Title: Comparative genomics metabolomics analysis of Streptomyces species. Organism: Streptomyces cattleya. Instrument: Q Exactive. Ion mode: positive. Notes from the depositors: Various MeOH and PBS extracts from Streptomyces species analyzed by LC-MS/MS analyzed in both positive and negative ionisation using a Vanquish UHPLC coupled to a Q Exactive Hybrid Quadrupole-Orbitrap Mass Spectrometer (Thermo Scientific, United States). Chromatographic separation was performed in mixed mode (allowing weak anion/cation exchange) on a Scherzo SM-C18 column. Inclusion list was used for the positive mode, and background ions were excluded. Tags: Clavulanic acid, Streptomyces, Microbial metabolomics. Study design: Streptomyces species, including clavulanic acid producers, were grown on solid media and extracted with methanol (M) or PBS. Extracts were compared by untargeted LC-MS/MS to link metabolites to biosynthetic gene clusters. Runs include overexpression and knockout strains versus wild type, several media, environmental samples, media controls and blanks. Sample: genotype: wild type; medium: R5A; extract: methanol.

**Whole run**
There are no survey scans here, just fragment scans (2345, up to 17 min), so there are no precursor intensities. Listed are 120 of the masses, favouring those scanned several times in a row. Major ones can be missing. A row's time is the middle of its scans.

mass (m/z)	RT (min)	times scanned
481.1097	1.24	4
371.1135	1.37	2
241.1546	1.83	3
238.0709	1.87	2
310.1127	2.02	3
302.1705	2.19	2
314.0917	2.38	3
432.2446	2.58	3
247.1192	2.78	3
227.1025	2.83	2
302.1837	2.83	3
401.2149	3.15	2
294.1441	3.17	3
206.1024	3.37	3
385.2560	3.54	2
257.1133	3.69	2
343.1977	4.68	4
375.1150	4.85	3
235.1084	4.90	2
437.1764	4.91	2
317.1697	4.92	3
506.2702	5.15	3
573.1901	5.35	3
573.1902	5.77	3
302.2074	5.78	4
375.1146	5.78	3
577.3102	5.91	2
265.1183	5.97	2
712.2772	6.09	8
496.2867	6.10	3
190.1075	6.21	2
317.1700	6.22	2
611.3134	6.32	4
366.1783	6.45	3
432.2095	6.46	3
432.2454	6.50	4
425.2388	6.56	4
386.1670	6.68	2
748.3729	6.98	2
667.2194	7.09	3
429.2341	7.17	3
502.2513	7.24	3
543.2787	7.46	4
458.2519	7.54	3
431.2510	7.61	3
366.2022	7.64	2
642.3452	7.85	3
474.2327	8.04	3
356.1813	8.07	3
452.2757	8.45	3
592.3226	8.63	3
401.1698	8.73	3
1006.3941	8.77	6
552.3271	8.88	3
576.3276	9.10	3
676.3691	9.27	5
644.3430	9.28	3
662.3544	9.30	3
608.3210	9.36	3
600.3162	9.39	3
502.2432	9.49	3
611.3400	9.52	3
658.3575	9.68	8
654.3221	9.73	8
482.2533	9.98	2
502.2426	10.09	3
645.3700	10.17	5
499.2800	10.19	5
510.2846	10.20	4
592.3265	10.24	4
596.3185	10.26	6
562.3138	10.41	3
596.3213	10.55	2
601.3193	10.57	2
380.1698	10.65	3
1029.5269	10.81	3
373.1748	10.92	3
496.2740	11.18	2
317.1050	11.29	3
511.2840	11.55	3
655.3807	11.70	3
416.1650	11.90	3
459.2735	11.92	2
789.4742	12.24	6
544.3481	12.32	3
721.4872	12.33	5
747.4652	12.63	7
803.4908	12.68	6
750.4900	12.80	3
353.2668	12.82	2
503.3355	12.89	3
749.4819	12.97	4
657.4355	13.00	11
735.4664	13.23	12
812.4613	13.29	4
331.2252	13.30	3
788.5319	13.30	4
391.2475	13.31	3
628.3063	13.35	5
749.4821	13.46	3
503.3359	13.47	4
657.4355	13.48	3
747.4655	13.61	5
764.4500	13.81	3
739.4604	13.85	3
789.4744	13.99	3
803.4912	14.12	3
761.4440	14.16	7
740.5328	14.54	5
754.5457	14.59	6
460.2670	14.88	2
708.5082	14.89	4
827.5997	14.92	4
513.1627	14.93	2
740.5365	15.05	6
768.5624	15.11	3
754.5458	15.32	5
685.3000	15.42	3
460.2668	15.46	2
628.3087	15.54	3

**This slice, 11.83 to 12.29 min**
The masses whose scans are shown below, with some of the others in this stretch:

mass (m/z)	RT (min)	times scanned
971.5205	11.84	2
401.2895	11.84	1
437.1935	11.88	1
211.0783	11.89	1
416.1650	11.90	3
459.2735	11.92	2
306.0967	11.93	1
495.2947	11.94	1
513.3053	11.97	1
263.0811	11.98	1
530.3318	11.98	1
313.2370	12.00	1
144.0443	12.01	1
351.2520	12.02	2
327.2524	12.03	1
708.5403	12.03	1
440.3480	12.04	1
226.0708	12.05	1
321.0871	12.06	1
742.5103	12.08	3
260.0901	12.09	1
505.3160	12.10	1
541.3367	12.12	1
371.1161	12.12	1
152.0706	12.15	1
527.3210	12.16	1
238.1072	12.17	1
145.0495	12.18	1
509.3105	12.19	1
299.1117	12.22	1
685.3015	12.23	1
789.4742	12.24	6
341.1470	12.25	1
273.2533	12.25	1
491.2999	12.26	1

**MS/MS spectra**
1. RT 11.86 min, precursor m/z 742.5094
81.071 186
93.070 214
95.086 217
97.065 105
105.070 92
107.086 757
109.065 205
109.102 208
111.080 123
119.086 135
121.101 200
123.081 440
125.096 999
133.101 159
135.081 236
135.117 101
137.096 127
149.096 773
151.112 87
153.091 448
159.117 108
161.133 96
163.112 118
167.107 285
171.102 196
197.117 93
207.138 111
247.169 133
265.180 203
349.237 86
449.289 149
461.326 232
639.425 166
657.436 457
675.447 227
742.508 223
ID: [M+NH4]+ of C40H68O11; best candidate, uncertain: Nigericin, COC1CC(CC2CCC(C)C(C(C)C(=O)O)O2)OC2(OC(C)(C3CCC(C)(C4OC(C5OC(O)(CO)C(C)CC5C)CC4C)O3)CC2C)C1C.
Annotated peaks: 81.071 C6H9+ | 93.070 C7H9+ | 95.086 C7H11+ | 97.065 C6H9O+ | 105.070 C8H9+ | 107.086 C8H11+ | 109.065 C7H9O+ | 109.102 C8H13+ | 111.080 C7H11O+ | 119.086 C9H11+ | 121.101 C9H13+ | 123.081 C8H11O+ | 125.096 C8H13O+ | 133.101 C10H13+ | 135.081 C9H11O+ | 135.117 C10H15+ | 137.096 C9H13O+ | 149.096 C10H13O+ | 151.112 C10H15O+ | 153.091 C9H13O2+ | 159.117 C12H15+ | 161.133 C12H17+ | 163.112 C11H15O+ | 167.107 C10H15O2+ | 171.102 C9H15O3+ | 197.117 C11H17O3+ | 207.138 C13H19O2+ | 247.169 C16H23O2+ | 265.180 C16H25O3+ | 349.237 C21H33O4+ | 449.289 C26H41O6+ | 461.326 C28H45O5+ | 639.425 C39H59O7+ | 657.436 C39H61O8+ | 675.447 C39H63O9+ | 742.508 C40H72NO11+ precursor
Ranked candidates for C40H68O11 [M+NH4]+: Nigericin, COC1CC(CC2CCC(C)C(C(C)C(=O)O)O2)OC2(OC(C)(C3CCC(C)(C4OC(C5OC(O)(CO)C(C)CC5C)CC4C)O3)CC2C)C1C: 0.53 | Abierixin, COC1CC(CC(O)CCC(C)C=C(C)C(=O)O)OC2(OC(C)(C3CCC(C)(C4OC(C5OC(O)(CO)C(C)CC5C)CC4C)O3)CC2C)C1C: 0.12 | CC1CC(C)C(O)(CO)OC1C1CC(C)C(C2(C)CCC(C3(C)CC(C)C4(OC(CC5CCC(C)C(C(C)C(=O)O)O5)CC(CO)C4C)O3)O2)O1: 0.04 | none of these: 0.31

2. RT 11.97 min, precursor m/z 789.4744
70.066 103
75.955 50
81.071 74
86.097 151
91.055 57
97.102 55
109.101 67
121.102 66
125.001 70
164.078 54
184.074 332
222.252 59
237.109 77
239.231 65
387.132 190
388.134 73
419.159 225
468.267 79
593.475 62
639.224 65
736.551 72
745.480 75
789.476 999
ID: Fragments with one fitting formula: 121.102 C9H13+, 109.101 C8H13+, 91.055 C7H7+, 86.097 C5H12N+. Commonly read as 91.055 (benzyl or tropylium), though other structures fit. Formula: undetermined. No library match.

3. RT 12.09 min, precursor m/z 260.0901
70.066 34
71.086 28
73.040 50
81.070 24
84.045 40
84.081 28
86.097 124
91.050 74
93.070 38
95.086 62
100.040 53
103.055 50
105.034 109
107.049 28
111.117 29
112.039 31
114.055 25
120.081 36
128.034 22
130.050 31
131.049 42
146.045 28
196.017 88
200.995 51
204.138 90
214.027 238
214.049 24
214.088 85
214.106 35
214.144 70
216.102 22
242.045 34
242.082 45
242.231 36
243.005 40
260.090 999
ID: Precursor loses C2H6O to 214.049, C5H7NO3 to 131.049. Fragments with one fitting formula: 146.045 C5H8NO4+, 131.049 C9H7O+, 130.050 C5H8NO3+, 128.034 C5H6NO3+, 120.081 C8H10N+, 114.055 C5H8NO2+, 107.049 C7H7O+, 103.055 C8H7+, 100.040 C4H6NO2+, 95.086 C7H11+, 93.070 C7H9+, 86.097 C5H12N+, 84.081 C5H10N+, 84.045 C4H6NO+, 81.070 C6H9+. Commonly read as 120.081 (phenylalanine immonium), 86.097 (leucine or isoleucine immonium), 84.045 (glutamate or glutamine fragment), though other structures fit. Formula: undetermined. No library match.

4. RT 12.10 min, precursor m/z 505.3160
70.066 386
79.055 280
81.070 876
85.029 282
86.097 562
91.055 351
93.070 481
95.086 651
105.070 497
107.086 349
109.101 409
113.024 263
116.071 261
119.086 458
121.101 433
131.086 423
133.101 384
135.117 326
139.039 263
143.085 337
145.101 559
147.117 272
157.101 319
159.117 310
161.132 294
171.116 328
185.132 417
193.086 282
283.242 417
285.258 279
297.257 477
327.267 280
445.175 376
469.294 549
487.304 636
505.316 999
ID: Fragments with one fitting formula: 161.132 C12H17+, 159.117 C12H15+, 147.117 C11H15+, 145.101 C11H13+, 139.039 C7H7O3+, 135.117 C10H15+, 133.101 C10H13+, 131.086 C10H11+, 121.101 C9H13+, 119.086 C9H11+, 116.071 C5H10NO2+, 113.024 C5H5O3+, 109.101 C8H13+, 107.086 C8H11+, 105.070 C8H9+, 95.086 C7H11+, 93.070 C7H9+, 91.055 C7H7+, 86.097 C5H12N+, 85.029 C4H5O2+, 81.070 C6H9+. Commonly read as 91.055 (benzyl or tropylium), 86.097 (leucine or isoleucine immonium), though other structures fit. Formula: undetermined. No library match.

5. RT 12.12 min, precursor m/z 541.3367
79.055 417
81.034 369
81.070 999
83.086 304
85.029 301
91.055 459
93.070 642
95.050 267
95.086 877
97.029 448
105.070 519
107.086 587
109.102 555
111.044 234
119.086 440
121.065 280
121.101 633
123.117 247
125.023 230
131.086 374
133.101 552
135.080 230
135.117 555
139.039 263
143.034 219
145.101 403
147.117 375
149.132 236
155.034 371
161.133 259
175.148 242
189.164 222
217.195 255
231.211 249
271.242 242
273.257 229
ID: Ion formula probably C29H49O9+.
Annotated peaks: 79.055 C6H7+ | 81.034 C5H5O+ | 81.070 C6H9+ | 83.086 C6H11+ | 85.029 C4H5O2+ | 91.055 C7H7+ | 93.070 C7H9+ | 95.050 C6H7O+ | 95.086 C7H11+ | 97.029 C5H5O2+ | 105.070 C8H9+ | 107.086 C8H11+ | 109.102 C8H13+ | 111.044 C6H7O2+ | 119.086 C9H11+ | 121.065 C8H9O+ | 121.101 C9H13+ | 123.117 C9H15+ | 125.023 C6H5O3+ | 131.086 C10H11+ | 133.101 C10H13+ | 135.080 C9H11O+ | 135.117 C10H15+ | 139.039 C7H7O3+ | 143.034 C6H7O4+ | 145.101 C11H13+ | 147.117 C11H15+ | 149.132 C11H17+ | 155.034 C7H7O4+ | 161.133 C12H17+ | 175.148 C13H19+ | 189.164 C14H21+ | 217.195 C16H25+ | 231.211 C17H27+ | 271.242 C20H31+ | 273.257 C20H33+

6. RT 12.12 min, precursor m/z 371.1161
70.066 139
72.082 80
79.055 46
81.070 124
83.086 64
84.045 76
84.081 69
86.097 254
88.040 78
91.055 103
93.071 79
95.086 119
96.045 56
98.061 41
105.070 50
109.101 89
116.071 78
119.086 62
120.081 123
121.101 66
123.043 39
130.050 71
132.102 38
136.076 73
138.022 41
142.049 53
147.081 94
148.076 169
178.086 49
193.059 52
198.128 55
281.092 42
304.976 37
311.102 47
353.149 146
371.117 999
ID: Fragments with one fitting formula: 148.076 C9H10NO+, 136.076 C8H10NO+, 132.102 C6H14NO2+, 130.050 C5H8NO3+, 121.101 C9H13+, 120.081 C8H10N+, 119.086 C9H11+, 116.071 C5H10NO2+, 109.101 C8H13+, 105.070 C8H9+, 98.061 C5H8NO+, 95.086 C7H11+, 91.055 C7H7+, 88.040 C3H6NO2+, 84.081 C5H10N+, 84.045 C4H6NO+, 81.070 C6H9+, 79.055 C6H7+, 70.066 C4H8N+. Commonly read as 136.076 (tyrosine immonium), 120.081 (phenylalanine immonium), 91.055 (benzyl or tropylium), though other structures fit. Formula: undetermined. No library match.

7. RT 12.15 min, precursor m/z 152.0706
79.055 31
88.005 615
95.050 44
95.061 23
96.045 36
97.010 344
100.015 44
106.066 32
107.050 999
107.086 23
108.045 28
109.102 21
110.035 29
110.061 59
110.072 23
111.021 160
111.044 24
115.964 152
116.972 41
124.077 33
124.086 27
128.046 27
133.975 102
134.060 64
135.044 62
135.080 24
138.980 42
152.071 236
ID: Ion formula probably C8H10NO2+.

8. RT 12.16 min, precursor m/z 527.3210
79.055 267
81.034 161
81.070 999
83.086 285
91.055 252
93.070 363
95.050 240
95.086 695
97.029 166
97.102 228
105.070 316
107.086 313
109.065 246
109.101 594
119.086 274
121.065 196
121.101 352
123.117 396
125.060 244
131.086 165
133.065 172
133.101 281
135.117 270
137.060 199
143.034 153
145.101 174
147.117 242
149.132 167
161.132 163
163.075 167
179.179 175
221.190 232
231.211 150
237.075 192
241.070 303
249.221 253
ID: Tentatively Butyrolactol A, CC(CC=CC=CCCC=CC=CCCC(C)(C)C)C(O)C(O)C(O)C(O)C(O)C1OC(=O)C(O)C1O or a related isomer (C28H46O9, [M+H]+).
Annotated peaks: 79.055 C6H7+ | 81.034 C5H5O+ | 81.070 C6H9+ | 83.086 C6H11+ | 91.055 C7H7+ | 93.070 C7H9+ | 95.050 C6H7O+ | 95.086 C7H11+ | 97.029 C5H5O2+ | 97.102 C7H13+ | 105.070 C8H9+ | 107.086 C8H11+ | 109.065 C7H9O+ | 109.101 C8H13+ | 119.086 C9H11+ | 121.065 C8H9O+ | 121.101 C9H13+ | 123.117 C9H15+ | 125.060 C7H9O2+ | 131.086 C10H11+ | 133.065 C9H9O+ | 133.101 C10H13+ | 135.117 C10H15+ | 137.060 C8H9O2+ | 143.034 C6H7O4+ | 145.101 C11H13+ | 147.117 C11H15+ | 149.132 C11H17+ | 161.132 C12H17+ | 163.075 C10H11O2+ | 179.179 C13H23+ | 221.190 C15H25O+ | 231.211 C17H27+ | 237.075 C12H13O5+ | 241.070 C11H13O6+ | 249.221 C17H29O+
Ranked candidates for C28H46O9 [M+H]+: Butyrolactol A, CC(CC=CC=CCCC=CC=CCCC(C)(C)C)C(O)C(O)C(O)C(O)C(O)C1OC(=O)C(O)C1O: 0.29 | none of these: 0.71

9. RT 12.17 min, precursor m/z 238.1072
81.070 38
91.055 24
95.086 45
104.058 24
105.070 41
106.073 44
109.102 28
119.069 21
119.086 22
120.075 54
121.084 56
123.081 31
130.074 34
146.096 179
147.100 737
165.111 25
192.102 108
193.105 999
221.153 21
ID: C12H16NO4+; most likely C12H15NO4 as [M+H]+. No structure assigned. Some main peaks are unassigned, so the spectrum may be mixed.

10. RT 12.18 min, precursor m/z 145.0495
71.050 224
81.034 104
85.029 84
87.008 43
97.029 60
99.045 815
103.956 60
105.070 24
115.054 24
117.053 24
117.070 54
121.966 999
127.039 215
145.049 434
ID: Composition C6H9O4+; not identified further.
Annotated peaks: 71.050 C4H7O+ (C2H2O3 lost) | 81.034 C5H5O+ (CH2O2 + H2O lost) | 85.029 C4H5O2+ (C2H4O2 lost) | 87.008 C3H3O3+ (C3H6O lost) | 97.029 C5H5O2+ (CH4O2 lost) | 99.045 C5H7O2+ (CH2O2 lost) | 127.039 C6H7O3+ (H2O lost) | 145.049 C6H9O4+ precursor

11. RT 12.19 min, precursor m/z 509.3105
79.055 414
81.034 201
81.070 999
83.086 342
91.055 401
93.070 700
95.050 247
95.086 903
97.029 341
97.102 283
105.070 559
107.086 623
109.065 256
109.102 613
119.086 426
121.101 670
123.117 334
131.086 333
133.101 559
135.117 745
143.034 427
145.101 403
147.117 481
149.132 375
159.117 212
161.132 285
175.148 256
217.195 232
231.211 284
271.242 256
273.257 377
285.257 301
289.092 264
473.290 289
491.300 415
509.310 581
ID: Elutes with scan 8, and the two masses fit one molecule, C28H46O9, as [M+H]+ there and [M+H-H2O]+ here. Tentatively Butyrolactol A, CC(CC=CC=CCCC=CC=CCCC(C)(C)C)C(O)C(O)C(O)C(O)C(O)C1OC(=O)C(O)C1O or a related isomer (C28H46O9, [M+H-H2O]+).
Annotated peaks: 79.055 C6H7+ | 81.034 C5H5O+ | 81.070 C6H9+ | 83.086 C6H11+ | 91.055 C7H7+ | 93.070 C7H9+ | 95.050 C6H7O+ | 95.086 C7H11+ | 97.029 C5H5O2+ | 97.102 C7H13+ | 105.070 C8H9+ | 107.086 C8H11+ | 109.065 C7H9O+ | 109.102 C8H13+ | 119.086 C9H11+ | 121.101 C9H13+ | 123.117 C9H15+ | 131.086 C10H11+ | 133.101 C10H13+ | 135.117 C10H15+ | 143.034 C6H7O4+ | 145.101 C11H13+ | 147.117 C11H15+ | 149.132 C11H17+ | 159.117 C12H15+ | 161.132 C12H17+ | 175.148 C13H19+ | 217.195 C16H25+ | 231.211 C17H27+ | 271.242 C20H31+ | 273.257 C20H33+ | 285.257 C21H33+ | 289.092 C12H17O8+ | 473.290 C28H41O6+ (2 H2O lost) | 491.300 C28H43O7+ (H2O lost) | 509.310 C28H45O8+ precursor

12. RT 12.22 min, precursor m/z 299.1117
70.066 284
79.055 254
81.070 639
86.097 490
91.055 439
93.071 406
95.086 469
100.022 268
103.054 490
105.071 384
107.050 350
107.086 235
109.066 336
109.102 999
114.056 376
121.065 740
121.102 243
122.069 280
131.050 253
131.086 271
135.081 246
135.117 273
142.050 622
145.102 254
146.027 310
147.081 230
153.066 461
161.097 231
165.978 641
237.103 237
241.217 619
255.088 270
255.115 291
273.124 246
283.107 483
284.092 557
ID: Fragments with one fitting formula: 153.066 C7H9N2O2+, 145.102 C11H13+, 142.050 C6H8NO3+, 135.117 C10H15+, 131.086 C10H11+, 121.102 C9H13+, 121.065 C8H9O+, 114.056 C5H8NO2+, 109.102 C8H13+, 105.071 C8H9+, 103.054 C8H7+, 95.086 C7H11+, 86.097 C5H12N+, 81.070 C6H9+. Commonly read as 86.097 (leucine or isoleucine immonium), though other structures fit. Formula: undetermined. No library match.

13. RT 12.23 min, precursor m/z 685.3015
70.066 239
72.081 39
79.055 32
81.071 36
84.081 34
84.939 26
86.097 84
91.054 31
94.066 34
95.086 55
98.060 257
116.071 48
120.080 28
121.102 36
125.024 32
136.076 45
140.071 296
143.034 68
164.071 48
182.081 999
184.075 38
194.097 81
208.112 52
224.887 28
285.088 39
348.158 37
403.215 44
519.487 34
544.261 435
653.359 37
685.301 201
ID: Fragments with one fitting formula: 143.034 C6H7O4+, 140.071 C7H10NO2+, 98.060 C5H8NO+, 95.086 C7H11+, 86.097 C5H12N+. Formula: undetermined. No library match.

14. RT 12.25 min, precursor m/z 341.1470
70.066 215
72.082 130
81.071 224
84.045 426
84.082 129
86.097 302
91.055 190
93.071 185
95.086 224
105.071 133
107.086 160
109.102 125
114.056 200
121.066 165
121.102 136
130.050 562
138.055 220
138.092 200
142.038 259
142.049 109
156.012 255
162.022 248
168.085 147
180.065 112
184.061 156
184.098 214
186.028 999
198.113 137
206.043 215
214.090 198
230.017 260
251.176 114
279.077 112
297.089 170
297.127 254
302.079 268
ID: Fragments with one fitting formula: 138.055 C7H8NO2+, 130.050 C5H8NO3+, 109.102 C8H13+, 107.086 C8H11+, 86.097 C5H12N+. Commonly read as 86.097 (leucine or isoleucine immonium), though other structures fit. Formula: undetermined. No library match.

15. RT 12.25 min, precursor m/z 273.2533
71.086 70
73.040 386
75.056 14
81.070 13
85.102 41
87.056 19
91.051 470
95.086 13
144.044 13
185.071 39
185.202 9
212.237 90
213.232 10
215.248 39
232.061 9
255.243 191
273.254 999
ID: Ion formula probably C15H33N2O2+.
Annotated peaks: 71.086 C5H11+ | 73.040 C2H5N2O+ | 85.102 C6H13+ | 87.056 C3H7N2O+ | 91.051 C2H7N2O2+ | 212.237 C14H30N+ (CH3NO2 lost) | 215.248 C13H31N2+ (C2H2O2 lost) | 255.243 C15H31N2O+ (H2O lost) | 273.254 C15H33N2O2+ precursor

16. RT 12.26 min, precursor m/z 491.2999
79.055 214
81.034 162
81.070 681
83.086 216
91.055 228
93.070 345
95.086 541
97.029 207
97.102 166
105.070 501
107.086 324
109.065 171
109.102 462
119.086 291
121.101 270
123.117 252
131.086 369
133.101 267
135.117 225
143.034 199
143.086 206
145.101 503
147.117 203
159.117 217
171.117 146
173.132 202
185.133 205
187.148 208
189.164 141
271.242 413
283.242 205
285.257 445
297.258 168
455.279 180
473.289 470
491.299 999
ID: Ion formula probably C28H43O7+.
Annotated peaks: 79.055 C6H7+ | 81.034 C5H5O+ | 81.070 C6H9+ | 83.086 C6H11+ | 91.055 C7H7+ | 93.070 C7H9+ | 95.086 C7H11+ | 97.029 C5H5O2+ | 97.102 C7H13+ | 105.070 C8H9+ | 107.086 C8H11+ | 109.065 C7H9O+ | 109.102 C8H13+ | 119.086 C9H11+ | 121.101 C9H13+ | 123.117 C9H15+ | 131.086 C10H11+ | 133.101 C10H13+ | 135.117 C10H15+ | 143.034 C6H7O4+ | 143.086 C11H11+ | 145.101 C11H13+ | 147.117 C11H15+ | 159.117 C12H15+ | 171.117 C13H15+ | 173.132 C13H17+ | 185.133 C14H17+ | 187.148 C14H19+ | 189.164 C14H21+ | 271.242 C20H31+ | 283.242 C21H31+ | 285.257 C21H33+ | 297.258 C22H33+ | 455.279 C28H39O5+ (2 H2O lost) | 473.289 C28H41O6+ (H2O lost) | 491.299 C28H43O7+ precursor

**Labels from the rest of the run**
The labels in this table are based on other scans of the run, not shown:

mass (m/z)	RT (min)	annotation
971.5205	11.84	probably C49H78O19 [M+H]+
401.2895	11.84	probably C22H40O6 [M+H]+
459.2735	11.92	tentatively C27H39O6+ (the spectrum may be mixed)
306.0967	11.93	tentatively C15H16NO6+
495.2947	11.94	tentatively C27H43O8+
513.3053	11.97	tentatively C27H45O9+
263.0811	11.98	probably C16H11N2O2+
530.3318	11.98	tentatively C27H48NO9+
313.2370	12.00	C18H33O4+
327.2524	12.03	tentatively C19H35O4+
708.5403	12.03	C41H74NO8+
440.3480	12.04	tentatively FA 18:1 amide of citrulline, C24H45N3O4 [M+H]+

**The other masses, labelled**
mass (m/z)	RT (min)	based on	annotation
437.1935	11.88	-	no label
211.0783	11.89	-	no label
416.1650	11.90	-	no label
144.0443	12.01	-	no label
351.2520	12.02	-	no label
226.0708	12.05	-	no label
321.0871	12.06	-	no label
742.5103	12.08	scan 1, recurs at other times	tentatively Nigericin, C40H68O11 [M+NH4]+ (perhaps background, or a peak's tail)
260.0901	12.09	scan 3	no label
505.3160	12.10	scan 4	no label
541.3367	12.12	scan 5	tentatively C29H49O9+
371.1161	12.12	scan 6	no label
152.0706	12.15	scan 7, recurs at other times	tentatively C8H10NO2+ (perhaps background, or a peak's tail)
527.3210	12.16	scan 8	tentatively Butyrolactol A or an isomer, C28H46O9 [M+H]+
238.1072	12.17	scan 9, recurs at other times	probably C12H15NO4 [M+H]+ (the spectrum may be mixed) (perhaps background, or a peak's tail)
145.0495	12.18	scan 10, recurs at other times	C6H9O4+ (perhaps background, or a peak's tail)
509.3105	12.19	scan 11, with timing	probably [M+H-H2O]+ of the molecule that gives 527.3210 (tentatively Butyrolactol A or an isomer)
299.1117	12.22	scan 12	no label
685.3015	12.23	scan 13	no label
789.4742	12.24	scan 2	no label
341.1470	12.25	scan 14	no label
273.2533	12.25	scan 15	tentatively C15H33N2O2+
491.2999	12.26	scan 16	tentatively C28H43O7+

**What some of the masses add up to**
- At 12.16 min, 2 masses probably come from one molecule, tentatively Butyrolactol A or an isomer (C28H46O9): 527.3210 [M+H]+ and 509.3105 [M+H-H2O]+.